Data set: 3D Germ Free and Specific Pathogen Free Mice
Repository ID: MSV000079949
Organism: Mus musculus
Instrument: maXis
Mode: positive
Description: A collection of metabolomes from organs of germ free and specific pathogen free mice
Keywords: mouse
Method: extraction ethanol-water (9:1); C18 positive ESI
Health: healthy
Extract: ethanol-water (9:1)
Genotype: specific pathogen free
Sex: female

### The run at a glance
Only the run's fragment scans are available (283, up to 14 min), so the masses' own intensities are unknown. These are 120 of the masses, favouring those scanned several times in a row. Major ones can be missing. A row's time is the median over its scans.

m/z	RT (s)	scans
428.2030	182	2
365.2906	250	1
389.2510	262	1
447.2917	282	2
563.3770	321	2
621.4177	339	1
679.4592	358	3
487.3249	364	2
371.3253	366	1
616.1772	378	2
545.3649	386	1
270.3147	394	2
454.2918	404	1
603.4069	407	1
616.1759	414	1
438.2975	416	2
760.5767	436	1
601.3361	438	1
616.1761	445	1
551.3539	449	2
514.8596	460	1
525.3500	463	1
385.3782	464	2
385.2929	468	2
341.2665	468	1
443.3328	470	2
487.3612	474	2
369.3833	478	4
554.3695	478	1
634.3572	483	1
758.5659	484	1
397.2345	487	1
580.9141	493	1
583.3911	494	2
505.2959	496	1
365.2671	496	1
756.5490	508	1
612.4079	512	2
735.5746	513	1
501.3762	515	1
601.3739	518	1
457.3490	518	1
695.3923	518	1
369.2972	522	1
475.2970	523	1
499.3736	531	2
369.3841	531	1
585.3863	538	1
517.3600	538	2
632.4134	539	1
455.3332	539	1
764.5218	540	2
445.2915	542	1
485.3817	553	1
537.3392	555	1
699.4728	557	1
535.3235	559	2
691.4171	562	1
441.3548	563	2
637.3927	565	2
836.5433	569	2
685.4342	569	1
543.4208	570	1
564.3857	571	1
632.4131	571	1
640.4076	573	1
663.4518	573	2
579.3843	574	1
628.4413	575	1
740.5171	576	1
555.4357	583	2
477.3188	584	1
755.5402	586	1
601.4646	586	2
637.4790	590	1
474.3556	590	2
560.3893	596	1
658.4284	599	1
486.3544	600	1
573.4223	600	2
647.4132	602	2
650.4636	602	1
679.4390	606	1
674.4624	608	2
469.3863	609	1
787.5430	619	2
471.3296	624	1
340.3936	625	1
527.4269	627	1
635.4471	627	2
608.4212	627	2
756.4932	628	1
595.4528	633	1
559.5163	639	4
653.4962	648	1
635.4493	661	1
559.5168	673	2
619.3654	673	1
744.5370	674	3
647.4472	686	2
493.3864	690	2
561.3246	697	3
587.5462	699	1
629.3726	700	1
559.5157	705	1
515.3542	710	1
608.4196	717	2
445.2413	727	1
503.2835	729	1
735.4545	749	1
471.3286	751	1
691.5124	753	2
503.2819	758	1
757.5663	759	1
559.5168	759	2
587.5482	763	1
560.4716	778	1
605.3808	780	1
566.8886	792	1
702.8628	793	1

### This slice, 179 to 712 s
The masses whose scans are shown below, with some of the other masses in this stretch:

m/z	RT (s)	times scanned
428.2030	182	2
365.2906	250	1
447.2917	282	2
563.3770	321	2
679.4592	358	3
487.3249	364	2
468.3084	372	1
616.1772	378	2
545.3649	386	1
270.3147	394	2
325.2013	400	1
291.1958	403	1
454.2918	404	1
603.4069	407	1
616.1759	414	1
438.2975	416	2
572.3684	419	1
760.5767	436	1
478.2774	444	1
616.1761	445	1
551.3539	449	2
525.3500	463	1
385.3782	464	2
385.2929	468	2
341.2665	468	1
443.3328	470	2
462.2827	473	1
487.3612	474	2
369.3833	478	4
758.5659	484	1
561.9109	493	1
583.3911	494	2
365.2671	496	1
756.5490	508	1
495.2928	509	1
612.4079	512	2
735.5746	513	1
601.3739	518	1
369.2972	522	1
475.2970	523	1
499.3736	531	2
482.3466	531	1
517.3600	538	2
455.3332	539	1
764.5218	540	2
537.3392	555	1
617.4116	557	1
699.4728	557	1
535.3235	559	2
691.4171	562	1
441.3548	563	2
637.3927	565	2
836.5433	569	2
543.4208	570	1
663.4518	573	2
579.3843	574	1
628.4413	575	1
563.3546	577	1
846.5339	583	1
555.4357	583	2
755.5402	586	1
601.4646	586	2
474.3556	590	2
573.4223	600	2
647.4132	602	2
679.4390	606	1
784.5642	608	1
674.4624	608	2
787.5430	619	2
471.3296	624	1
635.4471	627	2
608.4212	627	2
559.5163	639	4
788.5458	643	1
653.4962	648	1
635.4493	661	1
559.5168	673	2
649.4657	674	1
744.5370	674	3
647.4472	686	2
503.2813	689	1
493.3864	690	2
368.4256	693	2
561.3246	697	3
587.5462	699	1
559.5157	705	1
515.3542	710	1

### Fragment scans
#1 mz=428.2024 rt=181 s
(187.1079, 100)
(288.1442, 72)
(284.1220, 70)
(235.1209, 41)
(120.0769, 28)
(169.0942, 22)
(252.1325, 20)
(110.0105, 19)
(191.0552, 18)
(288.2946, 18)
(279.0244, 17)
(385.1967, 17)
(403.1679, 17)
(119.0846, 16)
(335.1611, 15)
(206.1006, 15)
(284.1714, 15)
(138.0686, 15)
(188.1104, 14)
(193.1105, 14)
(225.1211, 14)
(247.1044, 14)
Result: Losses from the precursor: HNCO to 385.1967. Low-mass fragments fit 119.0846 C9H11+. Tentative formulas, best first: C19H30N3O8+, score 0.09. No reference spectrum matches.

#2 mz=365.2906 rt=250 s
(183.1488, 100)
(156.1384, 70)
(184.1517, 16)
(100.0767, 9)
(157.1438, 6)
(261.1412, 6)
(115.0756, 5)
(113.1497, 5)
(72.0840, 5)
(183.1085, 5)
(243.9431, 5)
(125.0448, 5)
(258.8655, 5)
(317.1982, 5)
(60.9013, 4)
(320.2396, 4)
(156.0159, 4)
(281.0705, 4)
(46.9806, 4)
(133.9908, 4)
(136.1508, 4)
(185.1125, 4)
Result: Ion formula probably C20H37N4O2+. Another ion of the same compound would help confirm this. Estimated probability 0.86.
Peak formulas, by exact mass:
  183.1488 C10H19N2O+
  156.1384 C9H18NO+
  125.0448 C4H5N4O+
  115.0756 C6H11O2+
  100.0767 C5H10NO+

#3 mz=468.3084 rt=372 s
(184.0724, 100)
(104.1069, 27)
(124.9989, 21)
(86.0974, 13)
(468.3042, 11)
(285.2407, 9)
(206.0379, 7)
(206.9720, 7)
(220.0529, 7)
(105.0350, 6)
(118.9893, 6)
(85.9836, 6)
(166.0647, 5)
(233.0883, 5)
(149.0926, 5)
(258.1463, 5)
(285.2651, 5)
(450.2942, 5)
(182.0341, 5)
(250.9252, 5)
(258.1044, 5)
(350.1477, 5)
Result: Lipid: LPC 14:0 (C22H46NO7P, [M+H]+). Branching and the place of the chain on the backbone are not determined.
Peak formulas, by exact mass:
  468.3042 C22H47NO7P+ (precursor)
  285.2407 C17H33O3+
  258.1463 C9H25NO5P+
  184.0724 C5H15NO4P+
  166.0647 C12H8N+
  124.9989 C2H6O4P+
  118.9893 C3H4O3P+
  104.1069 C5H14NO+
  86.0974 C5H12N+

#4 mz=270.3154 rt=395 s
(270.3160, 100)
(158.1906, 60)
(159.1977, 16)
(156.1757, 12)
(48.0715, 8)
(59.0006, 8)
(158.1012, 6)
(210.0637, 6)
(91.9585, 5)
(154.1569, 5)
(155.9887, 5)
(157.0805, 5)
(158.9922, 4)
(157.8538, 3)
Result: Ion formula probably C18H40N+. This scan alone may not settle the call. Estimated probability 0.70.
Peak formulas, by exact mass:
  270.3160 C18H40N+ (precursor)
  158.1906 C10H24N+
  156.1757 C10H22N+

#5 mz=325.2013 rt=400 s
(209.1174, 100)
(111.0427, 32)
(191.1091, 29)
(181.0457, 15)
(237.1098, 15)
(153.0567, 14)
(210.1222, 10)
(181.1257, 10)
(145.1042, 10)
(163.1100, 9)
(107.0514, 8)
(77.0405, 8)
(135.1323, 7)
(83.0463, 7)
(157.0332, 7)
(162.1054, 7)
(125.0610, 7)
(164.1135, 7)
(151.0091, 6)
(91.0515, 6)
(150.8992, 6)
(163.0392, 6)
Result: Ion formula probably C18H29O5+.

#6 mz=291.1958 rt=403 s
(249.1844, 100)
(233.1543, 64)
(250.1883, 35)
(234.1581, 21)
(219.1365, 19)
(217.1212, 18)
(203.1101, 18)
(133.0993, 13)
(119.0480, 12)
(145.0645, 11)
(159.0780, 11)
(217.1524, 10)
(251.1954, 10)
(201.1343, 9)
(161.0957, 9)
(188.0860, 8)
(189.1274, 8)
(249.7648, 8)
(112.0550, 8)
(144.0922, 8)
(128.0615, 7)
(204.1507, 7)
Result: Ion formula probably C18H27O3+. Estimated probability 0.81.
Peak formulas, by exact mass:
  249.1844 C16H25O2+
  233.1543 C15H21O2+
  217.1212 C14H17O2+
  189.1274 C13H17O+
  161.0957 C11H13O+
  145.0645 C10H9O+

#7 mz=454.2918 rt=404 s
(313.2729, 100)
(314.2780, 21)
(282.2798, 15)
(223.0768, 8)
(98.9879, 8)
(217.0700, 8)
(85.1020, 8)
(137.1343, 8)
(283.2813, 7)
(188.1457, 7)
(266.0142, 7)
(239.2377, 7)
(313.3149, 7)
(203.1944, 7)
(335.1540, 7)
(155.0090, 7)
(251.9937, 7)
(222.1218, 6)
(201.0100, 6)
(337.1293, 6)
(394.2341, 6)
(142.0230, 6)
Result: Ion formula C21H45NO7P+; adduct and structure open. Estimated probability 0.98.
Peak formulas, by exact mass:
  394.2341 C18H37NO6P+
  313.2729 C19H37O3+
  282.2798 C18H36NO+
  239.2377 C16H31O+
  85.1020 C6H13+

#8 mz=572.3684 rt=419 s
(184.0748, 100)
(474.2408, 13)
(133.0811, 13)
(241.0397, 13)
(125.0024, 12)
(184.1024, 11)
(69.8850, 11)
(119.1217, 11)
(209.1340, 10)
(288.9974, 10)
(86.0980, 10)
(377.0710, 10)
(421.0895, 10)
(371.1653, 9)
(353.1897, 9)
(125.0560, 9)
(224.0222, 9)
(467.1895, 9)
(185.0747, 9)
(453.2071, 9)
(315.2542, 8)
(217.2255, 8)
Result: [M+H]+ of LPC 22:4, C30H54NO7P (rule-based lipid annotation).
Peak formulas, by exact mass:
  353.1897 C19H30O4P+
  315.2542 C18H35O4+
  184.0748 C12H10NO+

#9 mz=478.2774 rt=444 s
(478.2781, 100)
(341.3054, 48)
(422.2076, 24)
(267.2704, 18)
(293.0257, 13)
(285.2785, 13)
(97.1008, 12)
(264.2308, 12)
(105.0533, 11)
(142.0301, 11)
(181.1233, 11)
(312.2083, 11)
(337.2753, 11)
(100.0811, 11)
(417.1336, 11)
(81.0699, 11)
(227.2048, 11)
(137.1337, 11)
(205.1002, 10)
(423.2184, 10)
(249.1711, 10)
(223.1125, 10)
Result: Low-mass fragments fit 97.1008 C7H13+, 81.0699 C6H9+. No confident formula. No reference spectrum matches.

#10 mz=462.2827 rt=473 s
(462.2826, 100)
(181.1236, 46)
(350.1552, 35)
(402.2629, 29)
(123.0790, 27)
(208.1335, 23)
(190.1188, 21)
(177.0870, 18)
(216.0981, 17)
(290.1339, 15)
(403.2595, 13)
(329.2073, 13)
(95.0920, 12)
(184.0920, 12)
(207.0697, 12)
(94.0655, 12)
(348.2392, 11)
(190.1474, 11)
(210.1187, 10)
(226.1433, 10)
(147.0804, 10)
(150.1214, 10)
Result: Losses from the precursor: C2H4O2 to 402.2629. Low-mass fragments fit 94.0655 C6H8N+. No confident formula. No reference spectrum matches.

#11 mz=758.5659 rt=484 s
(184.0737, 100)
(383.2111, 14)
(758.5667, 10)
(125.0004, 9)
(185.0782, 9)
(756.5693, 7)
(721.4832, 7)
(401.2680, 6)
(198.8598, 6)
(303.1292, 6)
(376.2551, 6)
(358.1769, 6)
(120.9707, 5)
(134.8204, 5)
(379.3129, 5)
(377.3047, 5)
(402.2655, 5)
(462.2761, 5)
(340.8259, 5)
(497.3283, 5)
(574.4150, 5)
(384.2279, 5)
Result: [M+H]+ of PC 34:2, C42H80NO8P (rule-based lipid annotation).
Peak formulas, by exact mass:
  758.5667 C42H81NO8P+ (precursor)
  402.2655 C24H36NO4+
  384.2279 C20H35NO4P+
  377.3047 C24H41O3+
  358.1769 C17H29NO5P+
  184.0737 C5H15NO4P+
  125.0004 C2H6O4P+

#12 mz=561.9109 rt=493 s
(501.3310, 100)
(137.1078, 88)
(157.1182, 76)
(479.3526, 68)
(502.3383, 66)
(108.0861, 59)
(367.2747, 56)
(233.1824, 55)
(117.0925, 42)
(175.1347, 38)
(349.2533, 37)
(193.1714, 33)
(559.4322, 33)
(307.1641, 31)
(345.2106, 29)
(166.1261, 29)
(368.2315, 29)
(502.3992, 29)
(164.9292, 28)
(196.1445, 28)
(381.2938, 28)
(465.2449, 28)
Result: Low-mass fragments fit 137.1078 C8H13N2+. No confident formula. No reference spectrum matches.

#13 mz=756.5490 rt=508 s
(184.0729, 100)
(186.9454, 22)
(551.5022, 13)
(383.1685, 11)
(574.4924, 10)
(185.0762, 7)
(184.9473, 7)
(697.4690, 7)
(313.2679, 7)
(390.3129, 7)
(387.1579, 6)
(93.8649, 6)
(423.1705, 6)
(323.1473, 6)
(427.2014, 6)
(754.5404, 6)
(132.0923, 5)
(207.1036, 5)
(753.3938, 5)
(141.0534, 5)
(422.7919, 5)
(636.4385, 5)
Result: [M+H]+ of PC 34:3, C42H78NO8P (rule-based lipid annotation). Sum composition; the individual chains are not resolved.
Peak formulas, by exact mass:
  574.4924 C33H69NO4P+
  551.5022 C35H67O4+
  390.3129 C21H45NO3P+
  184.9473 C2H2O8P+
  184.0729 C5H15NO4P+

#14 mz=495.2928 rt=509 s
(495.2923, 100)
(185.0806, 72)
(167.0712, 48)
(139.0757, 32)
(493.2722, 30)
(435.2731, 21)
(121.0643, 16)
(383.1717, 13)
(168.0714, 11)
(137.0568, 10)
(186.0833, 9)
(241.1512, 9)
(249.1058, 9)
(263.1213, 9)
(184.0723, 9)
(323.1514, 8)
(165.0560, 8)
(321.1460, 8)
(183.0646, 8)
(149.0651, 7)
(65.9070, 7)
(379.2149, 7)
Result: Losses from the precursor: C2H4O2 to 435.2731. Low-mass fragments fit 167.0712 C9H11O3+. No confident formula. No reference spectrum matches.

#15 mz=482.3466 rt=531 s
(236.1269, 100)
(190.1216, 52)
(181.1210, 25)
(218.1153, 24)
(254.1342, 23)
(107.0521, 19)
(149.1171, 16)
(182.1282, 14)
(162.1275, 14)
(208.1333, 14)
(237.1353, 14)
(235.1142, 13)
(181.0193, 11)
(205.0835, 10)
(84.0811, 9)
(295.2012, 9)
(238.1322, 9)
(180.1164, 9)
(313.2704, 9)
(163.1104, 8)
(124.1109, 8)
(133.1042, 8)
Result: Low-mass fragments fit 162.1275 C11H16N+, 149.1171 C7H17O3+, 84.0811 C5H10N+. No confident formula. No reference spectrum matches.

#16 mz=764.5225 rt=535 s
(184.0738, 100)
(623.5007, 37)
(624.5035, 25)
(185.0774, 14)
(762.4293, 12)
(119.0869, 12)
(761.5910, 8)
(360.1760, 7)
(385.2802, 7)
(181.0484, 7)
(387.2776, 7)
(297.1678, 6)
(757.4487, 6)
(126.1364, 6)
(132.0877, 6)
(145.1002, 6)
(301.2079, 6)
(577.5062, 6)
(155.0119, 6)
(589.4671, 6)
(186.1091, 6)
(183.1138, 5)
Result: Ion formula C43H75NO8P+; adduct and structure open. Estimated probability 0.97.
Peak formulas, by exact mass:
  297.1678 C16H25O5+
  184.0738 C5H15NO4P+
  183.1138 C7H20O3P+
  181.0484 C9H9O4+
  145.1002 C11H13+

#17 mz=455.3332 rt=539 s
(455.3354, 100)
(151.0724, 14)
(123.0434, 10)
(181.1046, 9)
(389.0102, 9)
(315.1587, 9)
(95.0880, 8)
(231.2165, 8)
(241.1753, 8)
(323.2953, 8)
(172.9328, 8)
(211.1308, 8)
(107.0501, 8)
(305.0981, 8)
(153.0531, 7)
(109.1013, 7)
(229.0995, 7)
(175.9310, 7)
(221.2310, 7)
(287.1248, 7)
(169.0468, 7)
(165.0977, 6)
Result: Ion formula probably C24H48NaO6+.

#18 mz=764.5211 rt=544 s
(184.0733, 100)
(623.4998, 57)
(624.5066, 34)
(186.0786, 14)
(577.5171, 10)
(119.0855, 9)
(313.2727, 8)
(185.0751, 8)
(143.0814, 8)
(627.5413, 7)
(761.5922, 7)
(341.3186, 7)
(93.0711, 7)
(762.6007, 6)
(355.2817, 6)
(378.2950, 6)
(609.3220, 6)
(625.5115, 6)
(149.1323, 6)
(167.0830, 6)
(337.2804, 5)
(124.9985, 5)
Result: Ion formula C43H75NO8P+; adduct and structure open. Estimated probability 0.99. Class: Glycerophospholipids.
Peak formulas, by exact mass:
  577.5171 C37H69O4+
  341.3186 C25H41+
  313.2727 C19H37O3+
  184.0733 C5H15NO4P+
  167.0830 C6H16O3P+
  149.1323 C11H17+
  119.0855 C9H11+

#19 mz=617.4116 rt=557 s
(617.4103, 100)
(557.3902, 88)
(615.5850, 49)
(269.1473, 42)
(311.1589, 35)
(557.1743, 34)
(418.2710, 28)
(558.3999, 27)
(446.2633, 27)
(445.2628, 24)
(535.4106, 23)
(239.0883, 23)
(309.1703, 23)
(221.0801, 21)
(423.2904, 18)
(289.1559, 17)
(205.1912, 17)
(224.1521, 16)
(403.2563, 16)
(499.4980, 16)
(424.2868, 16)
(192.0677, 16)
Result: Losses from the precursor: C2H4O2 to 557.3902. No confident formula. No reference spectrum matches.

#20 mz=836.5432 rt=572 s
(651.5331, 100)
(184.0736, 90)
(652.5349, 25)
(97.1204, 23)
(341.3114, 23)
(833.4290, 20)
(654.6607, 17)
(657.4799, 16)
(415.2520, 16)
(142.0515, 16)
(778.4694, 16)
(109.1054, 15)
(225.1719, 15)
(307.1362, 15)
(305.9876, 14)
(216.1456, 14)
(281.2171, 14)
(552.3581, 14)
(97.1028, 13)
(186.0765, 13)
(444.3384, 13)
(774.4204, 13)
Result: Level 3: PS 40:6 | C46H78NO10P | [M+H]+. Only the total of carbons and double bonds is known.
Peak formulas, by exact mass:
  778.4694 C42H69NO10P+
  552.3581 C31H53O6P+•
  307.1362 C23H17N+•

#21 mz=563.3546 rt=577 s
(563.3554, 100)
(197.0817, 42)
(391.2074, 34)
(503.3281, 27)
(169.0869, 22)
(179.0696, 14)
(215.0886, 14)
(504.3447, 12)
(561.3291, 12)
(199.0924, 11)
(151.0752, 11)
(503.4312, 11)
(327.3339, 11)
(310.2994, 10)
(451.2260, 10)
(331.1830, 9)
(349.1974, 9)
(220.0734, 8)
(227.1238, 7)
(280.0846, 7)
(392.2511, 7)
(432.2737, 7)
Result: Ion formula probably C30H52NaO8+.

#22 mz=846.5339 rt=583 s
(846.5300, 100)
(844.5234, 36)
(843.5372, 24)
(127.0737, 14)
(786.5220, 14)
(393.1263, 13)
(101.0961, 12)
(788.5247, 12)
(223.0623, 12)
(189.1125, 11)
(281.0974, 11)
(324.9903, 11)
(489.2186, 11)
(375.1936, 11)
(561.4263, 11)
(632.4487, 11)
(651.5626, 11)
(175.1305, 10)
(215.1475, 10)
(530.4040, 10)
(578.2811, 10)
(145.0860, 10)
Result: No confident formula. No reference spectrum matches.

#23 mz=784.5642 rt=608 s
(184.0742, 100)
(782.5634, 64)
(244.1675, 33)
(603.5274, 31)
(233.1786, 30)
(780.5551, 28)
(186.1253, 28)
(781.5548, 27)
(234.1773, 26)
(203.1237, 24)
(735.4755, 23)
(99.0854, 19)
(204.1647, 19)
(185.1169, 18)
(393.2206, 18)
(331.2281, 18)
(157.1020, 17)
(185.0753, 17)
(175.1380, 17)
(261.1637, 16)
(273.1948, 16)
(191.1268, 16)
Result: Low-mass fragments fit 157.1020 C12H13+. No confident formula. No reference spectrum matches.

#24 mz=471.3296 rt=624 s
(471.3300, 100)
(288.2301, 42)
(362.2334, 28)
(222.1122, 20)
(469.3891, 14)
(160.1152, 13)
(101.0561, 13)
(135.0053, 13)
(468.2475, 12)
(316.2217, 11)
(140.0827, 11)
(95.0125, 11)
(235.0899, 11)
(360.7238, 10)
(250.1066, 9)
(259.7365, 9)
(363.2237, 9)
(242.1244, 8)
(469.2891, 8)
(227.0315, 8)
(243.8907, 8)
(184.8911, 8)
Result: Low-mass fragments fit 95.0125 C5H3O2+. No confident formula. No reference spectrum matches.

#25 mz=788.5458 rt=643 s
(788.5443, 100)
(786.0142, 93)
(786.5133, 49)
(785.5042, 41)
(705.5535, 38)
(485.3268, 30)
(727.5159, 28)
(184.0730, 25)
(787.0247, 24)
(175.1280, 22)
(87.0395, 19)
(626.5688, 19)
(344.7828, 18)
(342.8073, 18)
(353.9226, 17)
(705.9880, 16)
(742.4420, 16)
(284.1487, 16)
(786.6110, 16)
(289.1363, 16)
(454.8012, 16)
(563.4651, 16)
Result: Ion formula probably C42H79NO10P+. This scan alone may not settle the call.

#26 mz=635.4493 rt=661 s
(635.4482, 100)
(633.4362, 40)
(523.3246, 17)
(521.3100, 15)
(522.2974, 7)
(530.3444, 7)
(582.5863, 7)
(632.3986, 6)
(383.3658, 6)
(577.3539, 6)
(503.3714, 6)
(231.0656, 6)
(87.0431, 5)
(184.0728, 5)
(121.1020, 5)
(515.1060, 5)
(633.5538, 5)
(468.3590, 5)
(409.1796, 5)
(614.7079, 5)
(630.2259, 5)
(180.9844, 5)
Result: Low-mass fragments fit 121.1020 C9H13+, 87.0431 C4H7O2+. Tentative formulas, best first: C37H63O8+, score 0.26; C35H64NaO8+, score 0.09. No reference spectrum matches.

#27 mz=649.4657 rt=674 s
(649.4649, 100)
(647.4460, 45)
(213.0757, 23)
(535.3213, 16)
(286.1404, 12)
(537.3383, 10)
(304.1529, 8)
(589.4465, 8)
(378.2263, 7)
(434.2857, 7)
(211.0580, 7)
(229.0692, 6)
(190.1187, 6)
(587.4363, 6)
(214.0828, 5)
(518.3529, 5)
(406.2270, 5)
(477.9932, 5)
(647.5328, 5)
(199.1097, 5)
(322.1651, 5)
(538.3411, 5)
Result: Losses from the precursor: C2H4O2 to 589.4465. No confident formula. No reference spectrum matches.

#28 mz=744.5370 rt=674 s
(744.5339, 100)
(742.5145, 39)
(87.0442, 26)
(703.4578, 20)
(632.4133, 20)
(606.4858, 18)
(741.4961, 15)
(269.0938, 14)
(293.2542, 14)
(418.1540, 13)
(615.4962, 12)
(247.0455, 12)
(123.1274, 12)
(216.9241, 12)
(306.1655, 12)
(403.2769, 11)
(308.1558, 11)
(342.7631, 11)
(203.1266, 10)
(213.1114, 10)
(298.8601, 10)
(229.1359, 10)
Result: Losses from the precursor: C5H7NO3 to 615.4962. Low-mass fragments fit 87.0442 C4H7O2+. No confident formula. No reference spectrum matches.

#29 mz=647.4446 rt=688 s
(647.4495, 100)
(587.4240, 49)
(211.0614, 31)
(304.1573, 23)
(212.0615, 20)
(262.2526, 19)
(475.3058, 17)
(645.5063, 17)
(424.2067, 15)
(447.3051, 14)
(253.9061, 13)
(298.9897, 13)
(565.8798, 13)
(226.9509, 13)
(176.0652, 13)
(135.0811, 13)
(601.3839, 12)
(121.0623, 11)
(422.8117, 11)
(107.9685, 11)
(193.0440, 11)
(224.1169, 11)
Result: Losses from the precursor: C2H4O2 to 587.4240. Low-mass fragments fit 135.0811 C9H11O+. No confident formula. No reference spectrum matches.

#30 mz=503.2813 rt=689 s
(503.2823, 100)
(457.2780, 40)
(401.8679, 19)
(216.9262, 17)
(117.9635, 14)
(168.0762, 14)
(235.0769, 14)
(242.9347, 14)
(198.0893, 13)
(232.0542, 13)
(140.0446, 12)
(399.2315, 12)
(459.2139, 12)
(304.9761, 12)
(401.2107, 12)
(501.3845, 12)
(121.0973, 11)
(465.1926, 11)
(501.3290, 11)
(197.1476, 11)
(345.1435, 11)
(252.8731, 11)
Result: Losses from the precursor: CH2O2 to 457.2780. Low-mass fragments fit 168.0762 C7H10N3O2+, 140.0446 C5H6N3O2+. No confident formula. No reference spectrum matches.

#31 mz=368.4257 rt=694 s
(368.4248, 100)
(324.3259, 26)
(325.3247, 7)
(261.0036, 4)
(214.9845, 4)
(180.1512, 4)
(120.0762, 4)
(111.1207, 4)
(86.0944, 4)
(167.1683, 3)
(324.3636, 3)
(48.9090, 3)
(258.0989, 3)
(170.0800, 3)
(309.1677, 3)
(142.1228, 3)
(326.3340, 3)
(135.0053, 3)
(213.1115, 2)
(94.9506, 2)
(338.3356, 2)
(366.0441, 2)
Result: Ion formula probably C25H54N+. This scan alone may not settle the call.

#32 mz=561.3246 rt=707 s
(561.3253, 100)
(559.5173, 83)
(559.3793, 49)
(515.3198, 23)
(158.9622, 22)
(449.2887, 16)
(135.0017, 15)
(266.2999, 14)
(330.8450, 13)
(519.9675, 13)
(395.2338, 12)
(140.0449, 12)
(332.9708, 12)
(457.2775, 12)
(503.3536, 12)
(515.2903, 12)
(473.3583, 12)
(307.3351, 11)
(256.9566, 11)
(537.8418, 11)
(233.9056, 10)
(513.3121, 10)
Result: Losses from the precursor: CH2O2 to 515.3198. Low-mass fragments fit 140.0449 C5H6N3O2+. No confident formula. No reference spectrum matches.

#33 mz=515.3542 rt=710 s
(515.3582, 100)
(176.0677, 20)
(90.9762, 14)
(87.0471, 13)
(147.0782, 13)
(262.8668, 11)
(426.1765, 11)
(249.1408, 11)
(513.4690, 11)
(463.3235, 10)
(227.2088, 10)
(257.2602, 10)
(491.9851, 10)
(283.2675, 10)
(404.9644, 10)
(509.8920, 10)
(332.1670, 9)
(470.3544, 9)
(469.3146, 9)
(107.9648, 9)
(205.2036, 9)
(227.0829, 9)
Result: Ion formula probably C26H52NaO8+.

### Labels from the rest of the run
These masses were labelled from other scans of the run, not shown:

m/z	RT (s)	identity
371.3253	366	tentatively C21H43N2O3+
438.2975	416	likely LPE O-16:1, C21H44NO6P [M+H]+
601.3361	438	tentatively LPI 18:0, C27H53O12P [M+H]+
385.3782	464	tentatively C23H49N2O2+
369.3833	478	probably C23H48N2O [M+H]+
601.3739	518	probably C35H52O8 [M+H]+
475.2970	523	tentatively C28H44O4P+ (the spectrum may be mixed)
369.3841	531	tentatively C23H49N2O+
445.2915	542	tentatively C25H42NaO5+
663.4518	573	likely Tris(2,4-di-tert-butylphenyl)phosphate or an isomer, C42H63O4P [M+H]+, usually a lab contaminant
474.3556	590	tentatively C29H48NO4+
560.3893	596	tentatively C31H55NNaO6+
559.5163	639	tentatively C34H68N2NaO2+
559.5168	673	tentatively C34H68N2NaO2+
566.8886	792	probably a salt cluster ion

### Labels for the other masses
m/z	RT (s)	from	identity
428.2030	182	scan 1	unknown
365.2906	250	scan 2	tentatively C20H37N4O2+
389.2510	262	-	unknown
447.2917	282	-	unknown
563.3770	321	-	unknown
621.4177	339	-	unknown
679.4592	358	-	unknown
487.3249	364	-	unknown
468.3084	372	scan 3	LPC 14:0, C22H46NO7P [M+H]+
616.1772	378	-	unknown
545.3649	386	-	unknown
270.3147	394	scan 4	tentatively C18H40N+
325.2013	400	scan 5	tentatively C18H29O5+
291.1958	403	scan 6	tentatively C18H27O3+
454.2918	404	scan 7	C21H45NO7P+
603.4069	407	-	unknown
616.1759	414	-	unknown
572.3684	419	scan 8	LPC 22:4, C30H54NO7P [M+H]+
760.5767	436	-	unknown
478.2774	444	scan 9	unknown
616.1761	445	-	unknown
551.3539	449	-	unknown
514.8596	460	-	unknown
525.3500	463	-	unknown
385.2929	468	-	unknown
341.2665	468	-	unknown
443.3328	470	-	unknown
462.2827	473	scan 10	unknown
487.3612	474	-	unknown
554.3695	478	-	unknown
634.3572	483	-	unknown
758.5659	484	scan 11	PC 34:2, C42H80NO8P [M+H]+
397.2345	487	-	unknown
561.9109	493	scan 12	unknown
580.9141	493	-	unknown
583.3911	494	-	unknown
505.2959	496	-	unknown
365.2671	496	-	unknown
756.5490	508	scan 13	PC 34:3, C42H78NO8P [M+H]+
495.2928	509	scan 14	unknown
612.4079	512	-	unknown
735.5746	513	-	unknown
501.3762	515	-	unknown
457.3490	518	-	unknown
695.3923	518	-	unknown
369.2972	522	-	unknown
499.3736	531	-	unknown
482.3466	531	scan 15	unknown
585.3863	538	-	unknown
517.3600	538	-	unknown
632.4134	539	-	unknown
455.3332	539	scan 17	tentatively C24H48NaO6+
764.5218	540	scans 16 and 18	C43H75NO8P+
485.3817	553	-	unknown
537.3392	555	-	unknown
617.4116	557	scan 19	unknown
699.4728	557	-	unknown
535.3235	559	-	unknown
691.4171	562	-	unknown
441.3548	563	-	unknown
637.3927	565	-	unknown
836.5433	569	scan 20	PS 40:6, C46H78NO10P [M+H]+
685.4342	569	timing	probably [M+Na]+ of the molecule that gives 663.4518 (likely Tris(2,4-di-tert-butylphenyl)phosphate or an isomer), usually a lab contaminant
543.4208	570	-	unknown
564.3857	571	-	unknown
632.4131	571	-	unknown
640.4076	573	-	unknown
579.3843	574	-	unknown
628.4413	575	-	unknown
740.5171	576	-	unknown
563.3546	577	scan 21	tentatively C30H52NaO8+
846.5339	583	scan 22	unknown
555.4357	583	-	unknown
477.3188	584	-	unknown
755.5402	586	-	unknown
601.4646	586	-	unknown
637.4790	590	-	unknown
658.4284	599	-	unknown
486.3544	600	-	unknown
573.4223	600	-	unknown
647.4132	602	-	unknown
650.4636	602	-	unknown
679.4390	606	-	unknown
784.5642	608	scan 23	unknown
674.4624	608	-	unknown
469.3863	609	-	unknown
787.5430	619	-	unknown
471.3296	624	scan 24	unknown
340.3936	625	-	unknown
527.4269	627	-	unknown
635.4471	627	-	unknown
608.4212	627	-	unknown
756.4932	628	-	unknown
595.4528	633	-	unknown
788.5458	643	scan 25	tentatively C42H79NO10P+
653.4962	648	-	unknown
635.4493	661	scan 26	unknown
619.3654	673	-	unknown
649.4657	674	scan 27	unknown
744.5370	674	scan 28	unknown
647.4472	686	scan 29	unknown
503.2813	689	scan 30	unknown
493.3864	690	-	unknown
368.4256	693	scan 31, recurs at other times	tentatively C25H54N+ (perhaps background, or a peak's tail)
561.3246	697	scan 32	unknown
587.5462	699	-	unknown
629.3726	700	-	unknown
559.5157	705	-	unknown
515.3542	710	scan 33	tentatively C26H52NaO8+
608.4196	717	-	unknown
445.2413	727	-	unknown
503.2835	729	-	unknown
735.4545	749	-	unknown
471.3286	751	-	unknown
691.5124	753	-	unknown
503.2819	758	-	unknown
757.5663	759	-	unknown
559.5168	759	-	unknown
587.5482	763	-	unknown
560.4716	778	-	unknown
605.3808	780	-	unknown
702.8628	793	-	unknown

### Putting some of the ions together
- At 573 s, 2 masses probably come from one molecule, likely Tris(2,4-di-tert-butylphenyl)phosphate or an isomer (C42H63O4P), usually a lab contaminant: 663.4518 [M+H]+ and 685.4342 [M+Na]+.